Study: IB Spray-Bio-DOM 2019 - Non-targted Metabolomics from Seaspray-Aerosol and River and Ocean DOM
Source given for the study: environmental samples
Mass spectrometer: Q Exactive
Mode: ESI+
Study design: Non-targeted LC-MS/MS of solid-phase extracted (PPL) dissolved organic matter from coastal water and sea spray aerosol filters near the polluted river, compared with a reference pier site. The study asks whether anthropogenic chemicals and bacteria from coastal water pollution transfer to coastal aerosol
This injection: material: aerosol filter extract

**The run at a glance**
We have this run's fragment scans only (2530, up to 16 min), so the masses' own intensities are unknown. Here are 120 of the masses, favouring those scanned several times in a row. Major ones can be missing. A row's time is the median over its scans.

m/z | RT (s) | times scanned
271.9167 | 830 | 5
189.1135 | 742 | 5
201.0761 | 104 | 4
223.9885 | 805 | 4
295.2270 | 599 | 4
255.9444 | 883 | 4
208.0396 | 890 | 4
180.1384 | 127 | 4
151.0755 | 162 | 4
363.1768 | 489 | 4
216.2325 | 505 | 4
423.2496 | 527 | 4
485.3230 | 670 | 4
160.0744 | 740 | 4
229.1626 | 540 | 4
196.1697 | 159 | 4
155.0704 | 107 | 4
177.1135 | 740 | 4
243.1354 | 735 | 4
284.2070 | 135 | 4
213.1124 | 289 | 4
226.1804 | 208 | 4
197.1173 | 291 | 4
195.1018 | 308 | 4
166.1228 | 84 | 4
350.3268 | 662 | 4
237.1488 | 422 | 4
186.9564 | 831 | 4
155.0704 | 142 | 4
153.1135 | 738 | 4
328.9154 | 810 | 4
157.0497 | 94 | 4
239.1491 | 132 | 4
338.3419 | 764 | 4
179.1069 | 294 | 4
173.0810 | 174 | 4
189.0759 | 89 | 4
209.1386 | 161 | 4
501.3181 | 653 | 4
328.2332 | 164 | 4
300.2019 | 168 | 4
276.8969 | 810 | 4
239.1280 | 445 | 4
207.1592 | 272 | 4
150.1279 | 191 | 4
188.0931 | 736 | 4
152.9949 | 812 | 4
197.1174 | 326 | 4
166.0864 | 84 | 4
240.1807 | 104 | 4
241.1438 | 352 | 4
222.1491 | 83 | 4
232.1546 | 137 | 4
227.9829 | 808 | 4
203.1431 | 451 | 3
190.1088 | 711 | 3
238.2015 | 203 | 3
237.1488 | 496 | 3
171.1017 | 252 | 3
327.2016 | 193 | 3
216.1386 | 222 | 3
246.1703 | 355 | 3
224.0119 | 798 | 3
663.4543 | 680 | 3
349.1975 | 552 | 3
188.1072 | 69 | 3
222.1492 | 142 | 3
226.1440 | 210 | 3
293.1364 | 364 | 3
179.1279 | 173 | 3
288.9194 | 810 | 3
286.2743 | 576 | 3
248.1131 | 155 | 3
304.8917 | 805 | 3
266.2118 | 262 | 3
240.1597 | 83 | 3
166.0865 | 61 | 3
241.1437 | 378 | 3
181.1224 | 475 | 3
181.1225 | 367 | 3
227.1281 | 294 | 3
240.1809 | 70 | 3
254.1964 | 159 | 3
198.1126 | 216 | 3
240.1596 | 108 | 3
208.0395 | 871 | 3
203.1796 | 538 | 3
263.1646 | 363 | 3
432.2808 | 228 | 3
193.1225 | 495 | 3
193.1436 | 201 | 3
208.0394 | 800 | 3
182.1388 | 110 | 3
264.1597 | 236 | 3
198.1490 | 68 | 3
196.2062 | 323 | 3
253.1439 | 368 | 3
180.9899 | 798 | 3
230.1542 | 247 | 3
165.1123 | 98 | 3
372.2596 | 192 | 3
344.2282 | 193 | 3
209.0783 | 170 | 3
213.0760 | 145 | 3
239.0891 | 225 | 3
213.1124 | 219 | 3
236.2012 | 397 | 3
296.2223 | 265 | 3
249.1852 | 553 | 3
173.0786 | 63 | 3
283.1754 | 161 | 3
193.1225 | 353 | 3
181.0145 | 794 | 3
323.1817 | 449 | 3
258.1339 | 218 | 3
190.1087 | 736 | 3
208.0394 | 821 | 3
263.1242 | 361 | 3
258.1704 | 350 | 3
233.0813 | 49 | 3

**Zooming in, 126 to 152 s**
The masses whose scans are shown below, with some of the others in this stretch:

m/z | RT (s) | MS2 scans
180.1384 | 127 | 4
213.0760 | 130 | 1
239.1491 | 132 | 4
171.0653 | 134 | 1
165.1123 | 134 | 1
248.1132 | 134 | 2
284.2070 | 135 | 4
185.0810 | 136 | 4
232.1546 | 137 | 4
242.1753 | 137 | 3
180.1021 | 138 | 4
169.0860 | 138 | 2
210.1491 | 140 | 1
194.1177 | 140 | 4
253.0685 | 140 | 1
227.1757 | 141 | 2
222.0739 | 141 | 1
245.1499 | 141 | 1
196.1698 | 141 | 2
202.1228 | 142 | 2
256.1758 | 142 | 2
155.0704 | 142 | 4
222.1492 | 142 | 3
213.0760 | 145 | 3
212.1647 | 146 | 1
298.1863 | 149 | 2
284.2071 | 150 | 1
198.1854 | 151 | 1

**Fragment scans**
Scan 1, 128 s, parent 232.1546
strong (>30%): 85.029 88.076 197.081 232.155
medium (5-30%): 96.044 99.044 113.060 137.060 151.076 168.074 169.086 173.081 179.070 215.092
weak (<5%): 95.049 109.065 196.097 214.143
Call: Level 3: CAR 4:0 | C11H21NO4 | [M+H]+.
Annotated peaks: 85.029 = C4H5O2+ | 88.076 = C4H10NO+ | 95.049 = C6H7O+ | 96.044 = C5H6NO+ | 99.044 = C5H7O2+ | 109.065 = C7H9O+ | 113.060 = C6H9O2+ | 137.060 = C8H9O2+ | 151.076 = C9H11O2+ | 169.086 = C9H13O3+ | 173.081 = C8H13O4+ loss of C3H9N | 232.155 = C11H22NO4+ (precursor)

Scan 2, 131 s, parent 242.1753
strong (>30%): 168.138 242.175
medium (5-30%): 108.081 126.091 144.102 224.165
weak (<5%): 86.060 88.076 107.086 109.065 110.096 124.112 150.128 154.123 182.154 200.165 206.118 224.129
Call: C13H24NO3+; most likely C13H23NO3 as [M+H]+. No structure assigned. (p = 0.73).
Annotated peaks: 86.060 = C4H8NO+ | 88.076 = C4H10NO+ | 107.086 = C8H11+ | 108.081 = C7H10N+ | 124.112 = C8H14N+ | 126.091 = C7H12NO+ | 144.102 = C7H14NO2+ loss of C6H10O | 150.128 = C10H16N+ loss of C3H8O3 | 154.123 = C9H16NO+ loss of C4H8O2 | 168.138 = C10H18NO+ loss of C3H6O2 | 182.154 = C11H20NO+ loss of C2H4O2 | 224.165 = C13H22NO2+ loss of H2O | 242.175 = C13H24NO3+ (precursor)

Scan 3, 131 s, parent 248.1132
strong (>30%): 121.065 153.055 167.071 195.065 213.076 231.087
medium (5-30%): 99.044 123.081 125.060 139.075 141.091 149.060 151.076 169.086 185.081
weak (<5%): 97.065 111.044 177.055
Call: C10H18NO6+; most likely C10H14O6 as [M+NH4]+. No structure assigned. (p = 0.98).
Annotated peaks: 97.065 = C6H9O+ | 99.044 = C5H7O2+ | 111.044 = C6H7O2+ | 121.065 = C8H9O+ | 125.060 = C7H9O2+ | 139.075 = C8H11O2+ | 141.091 = C8H13O2+ | 149.060 = C9H9O2+ | 151.076 = C9H11O2+ | 153.055 = C8H9O3+ | 167.071 = C9H11O3+ | 169.086 = C9H13O3+ loss of CH5NO3 | 177.055 = C10H9O3+ | 185.081 = C9H13O4+ loss of CH5NO2 | 195.065 = C10H11O4+ loss of 2 H2O + NH3 | 213.076 = C10H13O5+ loss of H2O + NH3 | 231.087 = C10H15O6+ loss of NH3

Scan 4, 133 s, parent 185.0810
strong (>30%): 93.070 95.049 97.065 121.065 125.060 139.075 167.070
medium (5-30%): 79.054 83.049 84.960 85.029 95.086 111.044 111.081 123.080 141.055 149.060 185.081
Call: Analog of Hydroxyphenyllactic acid (O=C(O)C(O)Cc1ccc(O)cc1); mass difference +2.0157, +H2. Ion C9H13O4+, neutral C9H12O4. The link is tentative.
Annotated peaks: 79.054 = C6H7+ | 85.029 = C4H5O2+ | 93.070 = C7H9+ loss of C2H4O4 | 95.049 = C6H7O+ loss of C3H6O3 | 95.086 = C7H11+ loss of C2H2O4 | 97.065 = C6H9O+ loss of C3H4O3 | 111.081 = C7H11O+ loss of C2H2O3 | 121.065 = C8H9O+ loss of CH2O2 + H2O | 125.060 = C7H9O2+ loss of C2H4O2 | 139.075 = C8H11O2+ loss of CH2O2 | 149.060 = C9H9O2+ loss of 2 H2O | 167.070 = C9H11O3+ loss of H2O | 185.081 = C9H13O4+ (precursor)

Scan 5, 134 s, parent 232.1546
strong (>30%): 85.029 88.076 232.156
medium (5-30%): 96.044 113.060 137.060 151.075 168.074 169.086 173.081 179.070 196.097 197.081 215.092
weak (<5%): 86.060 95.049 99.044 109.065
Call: [M+H]+ of CAR 4:0, C11H21NO4 (rule-based lipid annotation).
Annotated peaks: 85.029 = C4H5O2+ | 88.076 = C4H10NO+ | 95.049 = C6H7O+ | 96.044 = C5H6NO+ | 109.065 = C7H9O+ | 113.060 = C6H9O2+ | 137.060 = C8H9O2+ | 151.075 = C9H11O2+ | 169.086 = C9H13O3+ | 173.081 = C8H13O4+ loss of C3H9N | 232.156 = C11H22NO4+ (precursor)

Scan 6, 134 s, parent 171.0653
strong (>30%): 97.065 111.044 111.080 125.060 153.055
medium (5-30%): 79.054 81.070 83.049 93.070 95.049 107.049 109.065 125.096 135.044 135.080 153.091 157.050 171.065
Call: Composition C8H11O4+; not identified further. (p = 1.00).
Annotated peaks: 79.054 = C6H7+ loss of C2H4O4 | 81.070 = C6H9+ loss of C2H2O4 | 83.049 = C5H7O+ loss of C3H4O3 | 93.070 = C7H9+ loss of CH2O4 | 95.049 = C6H7O+ loss of C2H4O3 | 97.065 = C6H9O+ loss of C2H2O3 | 107.049 = C7H7O+ loss of CH2O2 + H2O | 109.065 = C7H9O+ loss of CH2O3 | 111.044 = C6H7O2+ loss of C2H4O2 | 125.060 = C7H9O2+ loss of CH2O2 | 135.044 = C8H7O2+ loss of 2 H2O | 153.055 = C8H9O3+ loss of H2O | 157.050 = C7H9O4+ loss of CH2 | 171.065 = C8H11O4+ (precursor)

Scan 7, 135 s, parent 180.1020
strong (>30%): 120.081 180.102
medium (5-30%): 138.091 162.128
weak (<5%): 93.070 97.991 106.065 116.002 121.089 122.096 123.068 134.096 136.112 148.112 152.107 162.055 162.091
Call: Composition C10H14NO2+; not identified further. (p = 1.00).
Annotated peaks: 120.081 = C8H10N+ loss of C2H4O2 | 122.096 = C8H12N+ loss of C2H2O2 | 138.091 = C8H12NO+ loss of C2H2O | 180.102 = C10H14NO2+ (precursor)

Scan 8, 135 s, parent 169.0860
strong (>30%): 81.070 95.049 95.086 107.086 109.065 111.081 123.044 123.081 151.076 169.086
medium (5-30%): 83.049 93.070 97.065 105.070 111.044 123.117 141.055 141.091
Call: Composition C9H13O3+; not identified further. (p = 1.00).
Annotated peaks: 81.070 = C6H9+ loss of C3H4O3 | 83.049 = C5H7O+ loss of C4H6O2 | 93.070 = C7H9+ loss of C2H4O3 | 95.049 = C6H7O+ loss of C3H6O2 | 95.086 = C7H11+ loss of C2H2O3 | 97.065 = C6H9O+ loss of C3H4O2 | 105.070 = C8H9+ loss of CH2O2 + H2O | 107.086 = C8H11+ loss of CH2O3 | 109.065 = C7H9O+ loss of C2H4O2 | 111.044 = C6H7O2+ loss of C3H6O | 111.081 = C7H11O+ loss of C2H2O2 | 123.044 = C7H7O2+ loss of C2H6O | 141.055 = C7H9O3+ loss of C2H4 | 141.091 = C8H13O2+ loss of CO | 151.076 = C9H11O2+ loss of H2O | 169.086 = C9H13O3+ (precursor)
Structure candidates for C9H12O3 [M+H]+, most likely first: 3-methyl-2-(3-oxobutyl)-2H-furan-5-one, CC(=O)CCC1OC(=O)C=C1C 0.16 | Epoxyoxophorone, CC1(C)CC(=O)C2OC2(C)C1=O 0.04 | 2-(3-oxobutyl)cyclopentane-1,3-dione, CC(=O)CCC1C(=O)CCC1=O 0.03 | CC(=O)CCC1=C(C)COC1=O (in silico) 0.03 | none of these 0.74

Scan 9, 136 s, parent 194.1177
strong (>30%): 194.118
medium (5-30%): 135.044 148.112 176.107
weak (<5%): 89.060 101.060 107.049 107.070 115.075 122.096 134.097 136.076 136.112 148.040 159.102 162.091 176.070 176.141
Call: C11H16NO2+; most likely C11H15NO2 as [M+H]+. No structure assigned. (p = 0.87).
Annotated peaks: 101.060 = C5H9O2+ loss of C6H7N | 107.049 = C7H7O+ loss of C4H9NO | 115.075 = C6H11O2+ loss of C5H5N | 122.096 = C8H12N+ loss of C3H4O2 | 134.097 = C9H12N+ loss of C2H4O2 | 135.044 = C8H7O2+ loss of C3H9N | 136.076 = C8H10NO+ loss of C3H6O | 136.112 = C9H14N+ loss of C2H2O2 | 148.112 = C10H14N+ loss of CH2O2 | 162.091 = C10H12NO+ loss of CH4O | 176.107 = C11H14NO+ loss of H2O | 194.118 = C11H16NO2+ (precursor)

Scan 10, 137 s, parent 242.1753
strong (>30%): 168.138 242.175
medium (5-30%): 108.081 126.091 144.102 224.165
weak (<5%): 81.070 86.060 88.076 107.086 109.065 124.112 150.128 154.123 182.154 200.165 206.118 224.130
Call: C13H24NO3+; most likely C13H23NO3 as [M+H]+. No structure assigned. (p = 0.73).
Annotated peaks: 81.070 = C6H9+ | 86.060 = C4H8NO+ | 88.076 = C4H10NO+ | 107.086 = C8H11+ | 108.081 = C7H10N+ | 124.112 = C8H14N+ | 126.091 = C7H12NO+ | 144.102 = C7H14NO2+ loss of C6H10O | 150.128 = C10H16N+ loss of C3H8O3 | 154.123 = C9H16NO+ loss of C4H8O2 | 168.138 = C10H18NO+ loss of C3H6O2 | 182.154 = C11H20NO+ loss of C2H4O2 | 200.165 = C11H22NO2+ loss of C2H2O | 224.165 = C13H22NO2+ loss of H2O | 242.175 = C13H24NO3+ (precursor)

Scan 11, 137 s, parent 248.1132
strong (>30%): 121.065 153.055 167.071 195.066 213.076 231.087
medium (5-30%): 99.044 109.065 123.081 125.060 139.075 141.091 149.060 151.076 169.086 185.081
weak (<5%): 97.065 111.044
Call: C10H18NO6+; most likely C10H14O6 as [M+NH4]+. No structure assigned. (p = 0.99).
Annotated peaks: 97.065 = C6H9O+ | 99.044 = C5H7O2+ | 109.065 = C7H9O+ | 111.044 = C6H7O2+ | 121.065 = C8H9O+ | 125.060 = C7H9O2+ | 139.075 = C8H11O2+ | 141.091 = C8H13O2+ | 149.060 = C9H9O2+ | 151.076 = C9H11O2+ | 153.055 = C8H9O3+ | 167.071 = C9H11O3+ | 169.086 = C9H13O3+ loss of CH5NO3 | 185.081 = C9H13O4+ loss of CH5NO2 | 195.066 = C10H11O4+ loss of 2 H2O + NH3 | 213.076 = C10H13O5+ loss of H2O + NH3 | 231.087 = C10H15O6+ loss of NH3

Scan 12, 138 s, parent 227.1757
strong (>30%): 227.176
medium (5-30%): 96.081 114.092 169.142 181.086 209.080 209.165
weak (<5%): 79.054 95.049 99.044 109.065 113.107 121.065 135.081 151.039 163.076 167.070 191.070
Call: Composition C12H23N2O2+; not identified further. (p = 1.00).
Annotated peaks: 79.054 = C6H7+ | 95.049 = C6H7O+ | 96.081 = C6H10N+ | 99.044 = C5H7O2+ | 109.065 = C7H9O+ | 113.107 = C6H13N2+ | 114.092 = C6H12NO+ | 121.065 = C8H9O+ | 135.081 = C9H11O+ | 209.165 = C12H21N2O+ loss of H2O | 227.176 = C12H23N2O2+ (precursor)

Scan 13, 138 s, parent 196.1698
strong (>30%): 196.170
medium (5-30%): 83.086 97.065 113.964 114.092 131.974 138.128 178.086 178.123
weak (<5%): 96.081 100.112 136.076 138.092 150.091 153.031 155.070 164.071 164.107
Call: Composition C12H22NO+; not identified further. (p = 0.98).
Annotated peaks: 83.086 = C6H11+ | 96.081 = C6H10N+ | 97.065 = C6H9O+ loss of C6H13N | 100.112 = C6H14N+ loss of C6H8O | 114.092 = C6H12NO+ loss of C6H10 | 138.092 = C8H12NO+ loss of C4H10 | 138.128 = C9H16N+ loss of C3H6O | 196.170 = C12H22NO+ (precursor)

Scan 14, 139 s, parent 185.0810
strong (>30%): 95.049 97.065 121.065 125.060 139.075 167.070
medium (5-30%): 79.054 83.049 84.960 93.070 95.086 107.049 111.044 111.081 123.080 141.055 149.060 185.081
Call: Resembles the [M+H]+ spectrum of Hydroxyphenyllactic acid (O=C(O)C(O)Cc1ccc(O)cc1, m/z 183.0652); the precursor differs by +H2. So [M+H]+ of C9H12O4. The scaffold is a hypothesis.
Annotated peaks: 79.054 = C6H7+ | 93.070 = C7H9+ loss of C2H4O4 | 95.049 = C6H7O+ loss of C3H6O3 | 95.086 = C7H11+ loss of C2H2O4 | 97.065 = C6H9O+ loss of C3H4O3 | 107.049 = C7H7O+ loss of C2H6O3 | 111.081 = C7H11O+ loss of C2H2O3 | 121.065 = C8H9O+ loss of CH2O2 + H2O | 125.060 = C7H9O2+ loss of C2H4O2 | 139.075 = C8H11O2+ loss of CH2O2 | 149.060 = C9H9O2+ loss of 2 H2O | 167.070 = C9H11O3+ loss of H2O | 185.081 = C9H13O4+ (precursor)

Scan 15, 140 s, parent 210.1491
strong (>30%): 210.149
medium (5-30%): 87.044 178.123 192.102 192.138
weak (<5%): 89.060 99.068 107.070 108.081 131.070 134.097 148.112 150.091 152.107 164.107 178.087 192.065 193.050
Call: Composition C12H20NO2+; not identified further. (p = 0.97).
Annotated peaks: 87.044 = C4H7O2+ | 108.081 = C7H10N+ | 134.097 = C9H12N+ loss of C3H8O2 | 148.112 = C10H14N+ loss of C2H6O2 | 150.091 = C9H12NO+ loss of C3H8O | 152.107 = C9H14NO+ loss of C3H6O | 164.107 = C10H14NO+ loss of C2H6O | 178.123 = C11H16NO+ loss of CH4O | 192.138 = C12H18NO+ loss of H2O | 210.149 = C12H20NO2+ (precursor)

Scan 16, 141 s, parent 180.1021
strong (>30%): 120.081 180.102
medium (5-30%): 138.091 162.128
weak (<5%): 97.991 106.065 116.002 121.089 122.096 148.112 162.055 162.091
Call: Composition C10H14NO2+; not identified further. (p = 1.00).
Annotated peaks: 120.081 = C8H10N+ loss of C2H4O2 | 138.091 = C8H12NO+ loss of C2H2O | 180.102 = C10H14NO2+ (precursor)

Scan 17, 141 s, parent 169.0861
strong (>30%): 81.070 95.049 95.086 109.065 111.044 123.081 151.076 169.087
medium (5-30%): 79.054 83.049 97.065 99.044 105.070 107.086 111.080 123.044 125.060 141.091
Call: Composition C9H13O3+; not identified further. (p = 1.00).
Annotated peaks: 79.054 = C6H7+ loss of C3H6O3 | 81.070 = C6H9+ loss of C3H4O3 | 83.049 = C5H7O+ loss of C4H6O2 | 95.049 = C6H7O+ loss of C3H6O2 | 95.086 = C7H11+ loss of C2H2O3 | 97.065 = C6H9O+ loss of C3H4O2 | 99.044 = C5H7O2+ loss of C4H6O | 105.070 = C8H9+ loss of CH2O2 + H2O | 107.086 = C8H11+ loss of CH2O3 | 109.065 = C7H9O+ loss of C2H4O2 | 111.044 = C6H7O2+ loss of C3H6O | 111.080 = C7H11O+ loss of C2H2O2 | 123.044 = C7H7O2+ loss of C2H6O | 125.060 = C7H9O2+ loss of C2H4O | 141.091 = C8H13O2+ loss of CO | 151.076 = C9H11O2+ loss of H2O | 169.087 = C9H13O3+ (precursor)
Structure candidates for C9H12O3 [M+H]+, most likely first: 3-methyl-2-(3-oxobutyl)-2H-furan-5-one, CC(=O)CCC1OC(=O)C=C1C 0.16 | Epoxyoxophorone, CC1(C)CC(=O)C2OC2(C)C1=O 0.04 | 2-(3-oxobutyl)cyclopentane-1,3-dione, CC(=O)CCC1C(=O)CCC1=O 0.03 | CC(=O)CCC1=C(C)COC1=O (in silico) 0.03 | none of these 0.74

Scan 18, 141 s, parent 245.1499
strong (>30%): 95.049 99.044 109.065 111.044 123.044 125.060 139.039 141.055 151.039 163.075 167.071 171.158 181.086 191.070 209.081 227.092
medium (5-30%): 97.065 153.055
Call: Ion formula probably C11H21N2O4+. (p = 0.68).
Annotated peaks: 95.049 = C6H7O+ | 97.065 = C6H9O+ | 99.044 = C5H7O2+ | 109.065 = C7H9O+ | 111.044 = C6H7O2+ | 123.044 = C7H7O2+ | 125.060 = C7H9O2+ | 141.055 = C7H9O3+ | 153.055 = C8H9O3+ | 163.075 = C10H11O2+ | 167.071 = C9H11O3+ | 181.086 = C10H13O3+

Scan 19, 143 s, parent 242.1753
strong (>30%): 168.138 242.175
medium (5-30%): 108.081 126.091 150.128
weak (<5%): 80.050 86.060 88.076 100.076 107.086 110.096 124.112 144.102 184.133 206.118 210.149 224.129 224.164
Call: C13H24NO3+; most likely C13H23NO3 as [M+H]+. No structure assigned. (p = 0.95).
Annotated peaks: 108.081 = C7H10N+ | 124.112 = C8H14N+ | 126.091 = C7H12NO+ | 144.102 = C7H14NO2+ loss of C6H10O | 150.128 = C10H16N+ loss of C3H8O3 | 168.138 = C10H18NO+ loss of C3H6O2 | 224.164 = C13H22NO2+ loss of H2O | 242.175 = C13H24NO3+ (precursor)

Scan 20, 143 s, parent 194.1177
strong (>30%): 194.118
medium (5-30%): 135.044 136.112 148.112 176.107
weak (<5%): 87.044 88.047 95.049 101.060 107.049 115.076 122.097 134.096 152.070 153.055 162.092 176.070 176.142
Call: C11H16NO2+; most likely C11H15NO2 as [M+H]+. No structure assigned. (p = 0.86).
Annotated peaks: 87.044 = C4H7O2+ | 95.049 = C6H7O+ loss of C5H9NO | 101.060 = C5H9O2+ loss of C6H7N | 107.049 = C7H7O+ loss of C4H9NO | 115.076 = C6H11O2+ loss of C5H5N | 122.097 = C8H12N+ loss of C3H4O2 | 134.096 = C9H12N+ loss of C2H4O2 | 135.044 = C8H7O2+ loss of C3H9N | 136.112 = C9H14N+ loss of C2H2O2 | 148.112 = C10H14N+ loss of CH2O2 | 152.070 = C8H10NO2+ loss of C3H6 | 162.092 = C10H12NO+ loss of CH4O | 176.107 = C11H14NO+ loss of H2O | 194.118 = C11H16NO2+ (precursor)

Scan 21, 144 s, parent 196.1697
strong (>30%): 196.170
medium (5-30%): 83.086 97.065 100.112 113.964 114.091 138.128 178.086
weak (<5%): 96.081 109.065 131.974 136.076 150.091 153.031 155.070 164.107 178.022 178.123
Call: Composition C12H22NO+; not identified further. (p = 0.98).
Annotated peaks: 83.086 = C6H11+ | 96.081 = C6H10N+ | 97.065 = C6H9O+ loss of C6H13N | 100.112 = C6H14N+ loss of C6H8O | 109.065 = C7H9O+ loss of C5H13N | 114.091 = C6H12NO+ loss of C6H10 | 138.128 = C9H16N+ loss of C3H6O | 196.170 = C12H22NO+ (precursor)

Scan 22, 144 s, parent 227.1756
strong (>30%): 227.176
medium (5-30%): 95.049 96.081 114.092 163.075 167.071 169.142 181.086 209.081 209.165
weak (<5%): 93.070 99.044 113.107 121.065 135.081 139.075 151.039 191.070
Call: Composition C12H23N2O2+; not identified further. (p = 1.00).
Annotated peaks: 93.070 = C7H9+ | 95.049 = C6H7O+ | 96.081 = C6H10N+ | 99.044 = C5H7O2+ | 113.107 = C6H13N2+ | 114.092 = C6H12NO+ | 121.065 = C8H9O+ | 135.081 = C9H11O+ | 139.075 = C8H11O2+ loss of C4H12N2 | 209.165 = C12H21N2O+ loss of H2O | 227.176 = C12H23N2O2+ (precursor)

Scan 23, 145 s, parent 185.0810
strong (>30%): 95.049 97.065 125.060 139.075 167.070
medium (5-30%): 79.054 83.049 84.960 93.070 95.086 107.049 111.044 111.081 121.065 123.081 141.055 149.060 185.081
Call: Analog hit: Hydroxyphenyllactic acid | O=C(O)C(O)Cc1ccc(O)cc1 | [M+H]+ | delta +2.0157 | +H2. Ion C9H13O4+, neutral C9H12O4. Treat the relationship as a lead only.
Annotated peaks: 79.054 = C6H7+ | 93.070 = C7H9+ loss of C2H4O4 | 95.049 = C6H7O+ loss of C3H6O3 | 95.086 = C7H11+ loss of C2H2O4 | 97.065 = C6H9O+ loss of C3H4O3 | 107.049 = C7H7O+ loss of C2H6O3 | 111.081 = C7H11O+ loss of C2H2O3 | 121.065 = C8H9O+ loss of CH2O2 + H2O | 125.060 = C7H9O2+ loss of C2H4O2 | 139.075 = C8H11O2+ loss of CH2O2 | 149.060 = C9H9O2+ loss of 2 H2O | 167.070 = C9H11O3+ loss of H2O | 185.081 = C9H13O4+ (precursor)

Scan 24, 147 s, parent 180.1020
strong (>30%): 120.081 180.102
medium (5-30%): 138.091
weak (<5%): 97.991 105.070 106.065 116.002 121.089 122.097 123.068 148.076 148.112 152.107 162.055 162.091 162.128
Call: Composition C10H14NO2+; not identified further. (p = 1.00).
Annotated peaks: 120.081 = C8H10N+ loss of C2H4O2 | 138.091 = C8H12NO+ loss of C2H2O | 180.102 = C10H14NO2+ (precursor)

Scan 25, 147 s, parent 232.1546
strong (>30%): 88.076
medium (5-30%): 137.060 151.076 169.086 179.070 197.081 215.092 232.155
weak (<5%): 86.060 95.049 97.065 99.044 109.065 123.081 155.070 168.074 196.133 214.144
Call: Ion formula probably C11H22NO4+. (p = 0.78).
Annotated peaks: 88.076 = C4H10NO+ | 137.060 = C8H9O2+ | 151.076 = C9H11O2+ | 169.086 = C9H13O3+ | 232.155 = C11H22NO4+ (precursor)

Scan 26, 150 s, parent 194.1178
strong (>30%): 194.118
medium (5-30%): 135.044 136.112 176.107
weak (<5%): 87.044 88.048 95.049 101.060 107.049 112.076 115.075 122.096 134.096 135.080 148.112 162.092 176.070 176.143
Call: Composition C11H16NO2+; not identified further. (p = 0.95).
Annotated peaks: 87.044 = C4H7O2+ | 95.049 = C6H7O+ loss of C5H9NO | 101.060 = C5H9O2+ loss of C6H7N | 107.049 = C7H7O+ loss of C4H9NO | 112.076 = C6H10NO+ loss of C5H6O | 115.075 = C6H11O2+ loss of C5H5N | 122.096 = C8H12N+ loss of C3H4O2 | 134.096 = C9H12N+ loss of C2H4O2 | 135.044 = C8H7O2+ loss of C3H9N | 135.080 = C9H11O+ loss of C2H5NO | 136.112 = C9H14N+ loss of C2H2O2 | 148.112 = C10H14N+ loss of CH2O2 | 162.092 = C10H12NO+ loss of CH4O | 176.107 = C11H14NO+ loss of H2O | 194.118 = C11H16NO2+ (precursor)

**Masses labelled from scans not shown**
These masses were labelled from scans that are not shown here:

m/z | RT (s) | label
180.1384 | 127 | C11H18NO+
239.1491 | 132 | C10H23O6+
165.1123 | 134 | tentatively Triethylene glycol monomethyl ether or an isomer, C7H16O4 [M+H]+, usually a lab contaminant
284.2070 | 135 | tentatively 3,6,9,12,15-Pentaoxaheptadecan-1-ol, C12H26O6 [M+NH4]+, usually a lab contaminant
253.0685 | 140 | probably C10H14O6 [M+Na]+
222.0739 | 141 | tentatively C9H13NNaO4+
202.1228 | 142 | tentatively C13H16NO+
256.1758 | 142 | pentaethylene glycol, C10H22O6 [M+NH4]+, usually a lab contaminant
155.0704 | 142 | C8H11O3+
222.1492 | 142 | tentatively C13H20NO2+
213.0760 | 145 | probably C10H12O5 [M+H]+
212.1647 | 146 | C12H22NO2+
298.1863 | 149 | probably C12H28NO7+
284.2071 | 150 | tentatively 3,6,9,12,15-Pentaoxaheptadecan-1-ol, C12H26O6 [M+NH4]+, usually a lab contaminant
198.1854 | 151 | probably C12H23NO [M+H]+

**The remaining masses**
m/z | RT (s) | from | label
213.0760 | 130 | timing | probably [M+H-H2O]+ of the molecule that gives 248.1132 (C10H14O6)
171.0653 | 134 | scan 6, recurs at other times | C8H11O4+ (perhaps background, or a peak's tail)
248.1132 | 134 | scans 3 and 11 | probably C10H14O6 [M+NH4]+
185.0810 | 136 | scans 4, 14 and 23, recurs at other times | probably C9H12O4 [M+H]+ (perhaps background, or a peak's tail)
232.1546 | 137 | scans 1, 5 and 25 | CAR 4:0, C11H21NO4 [M+H]+
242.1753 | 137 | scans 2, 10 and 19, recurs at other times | probably C13H23NO3 [M+H]+ (perhaps background, or a peak's tail)
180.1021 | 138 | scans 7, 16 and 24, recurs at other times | C10H14NO2+ (perhaps background, or a peak's tail)
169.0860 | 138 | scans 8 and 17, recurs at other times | C9H13O3+ (perhaps background, or a peak's tail)
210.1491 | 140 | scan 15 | C12H20NO2+
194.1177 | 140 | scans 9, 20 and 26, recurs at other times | probably C11H15NO2 [M+H]+ (perhaps background, or a peak's tail)
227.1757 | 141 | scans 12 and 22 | C12H23N2O2+
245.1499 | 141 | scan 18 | tentatively C11H21N2O4+
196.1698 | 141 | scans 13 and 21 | C12H22NO+

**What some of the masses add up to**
- At 134 s, 2 masses probably come from one molecule, C10H14O6: 248.1132 [M+NH4]+ and 213.0760 [M+H-H2O]+.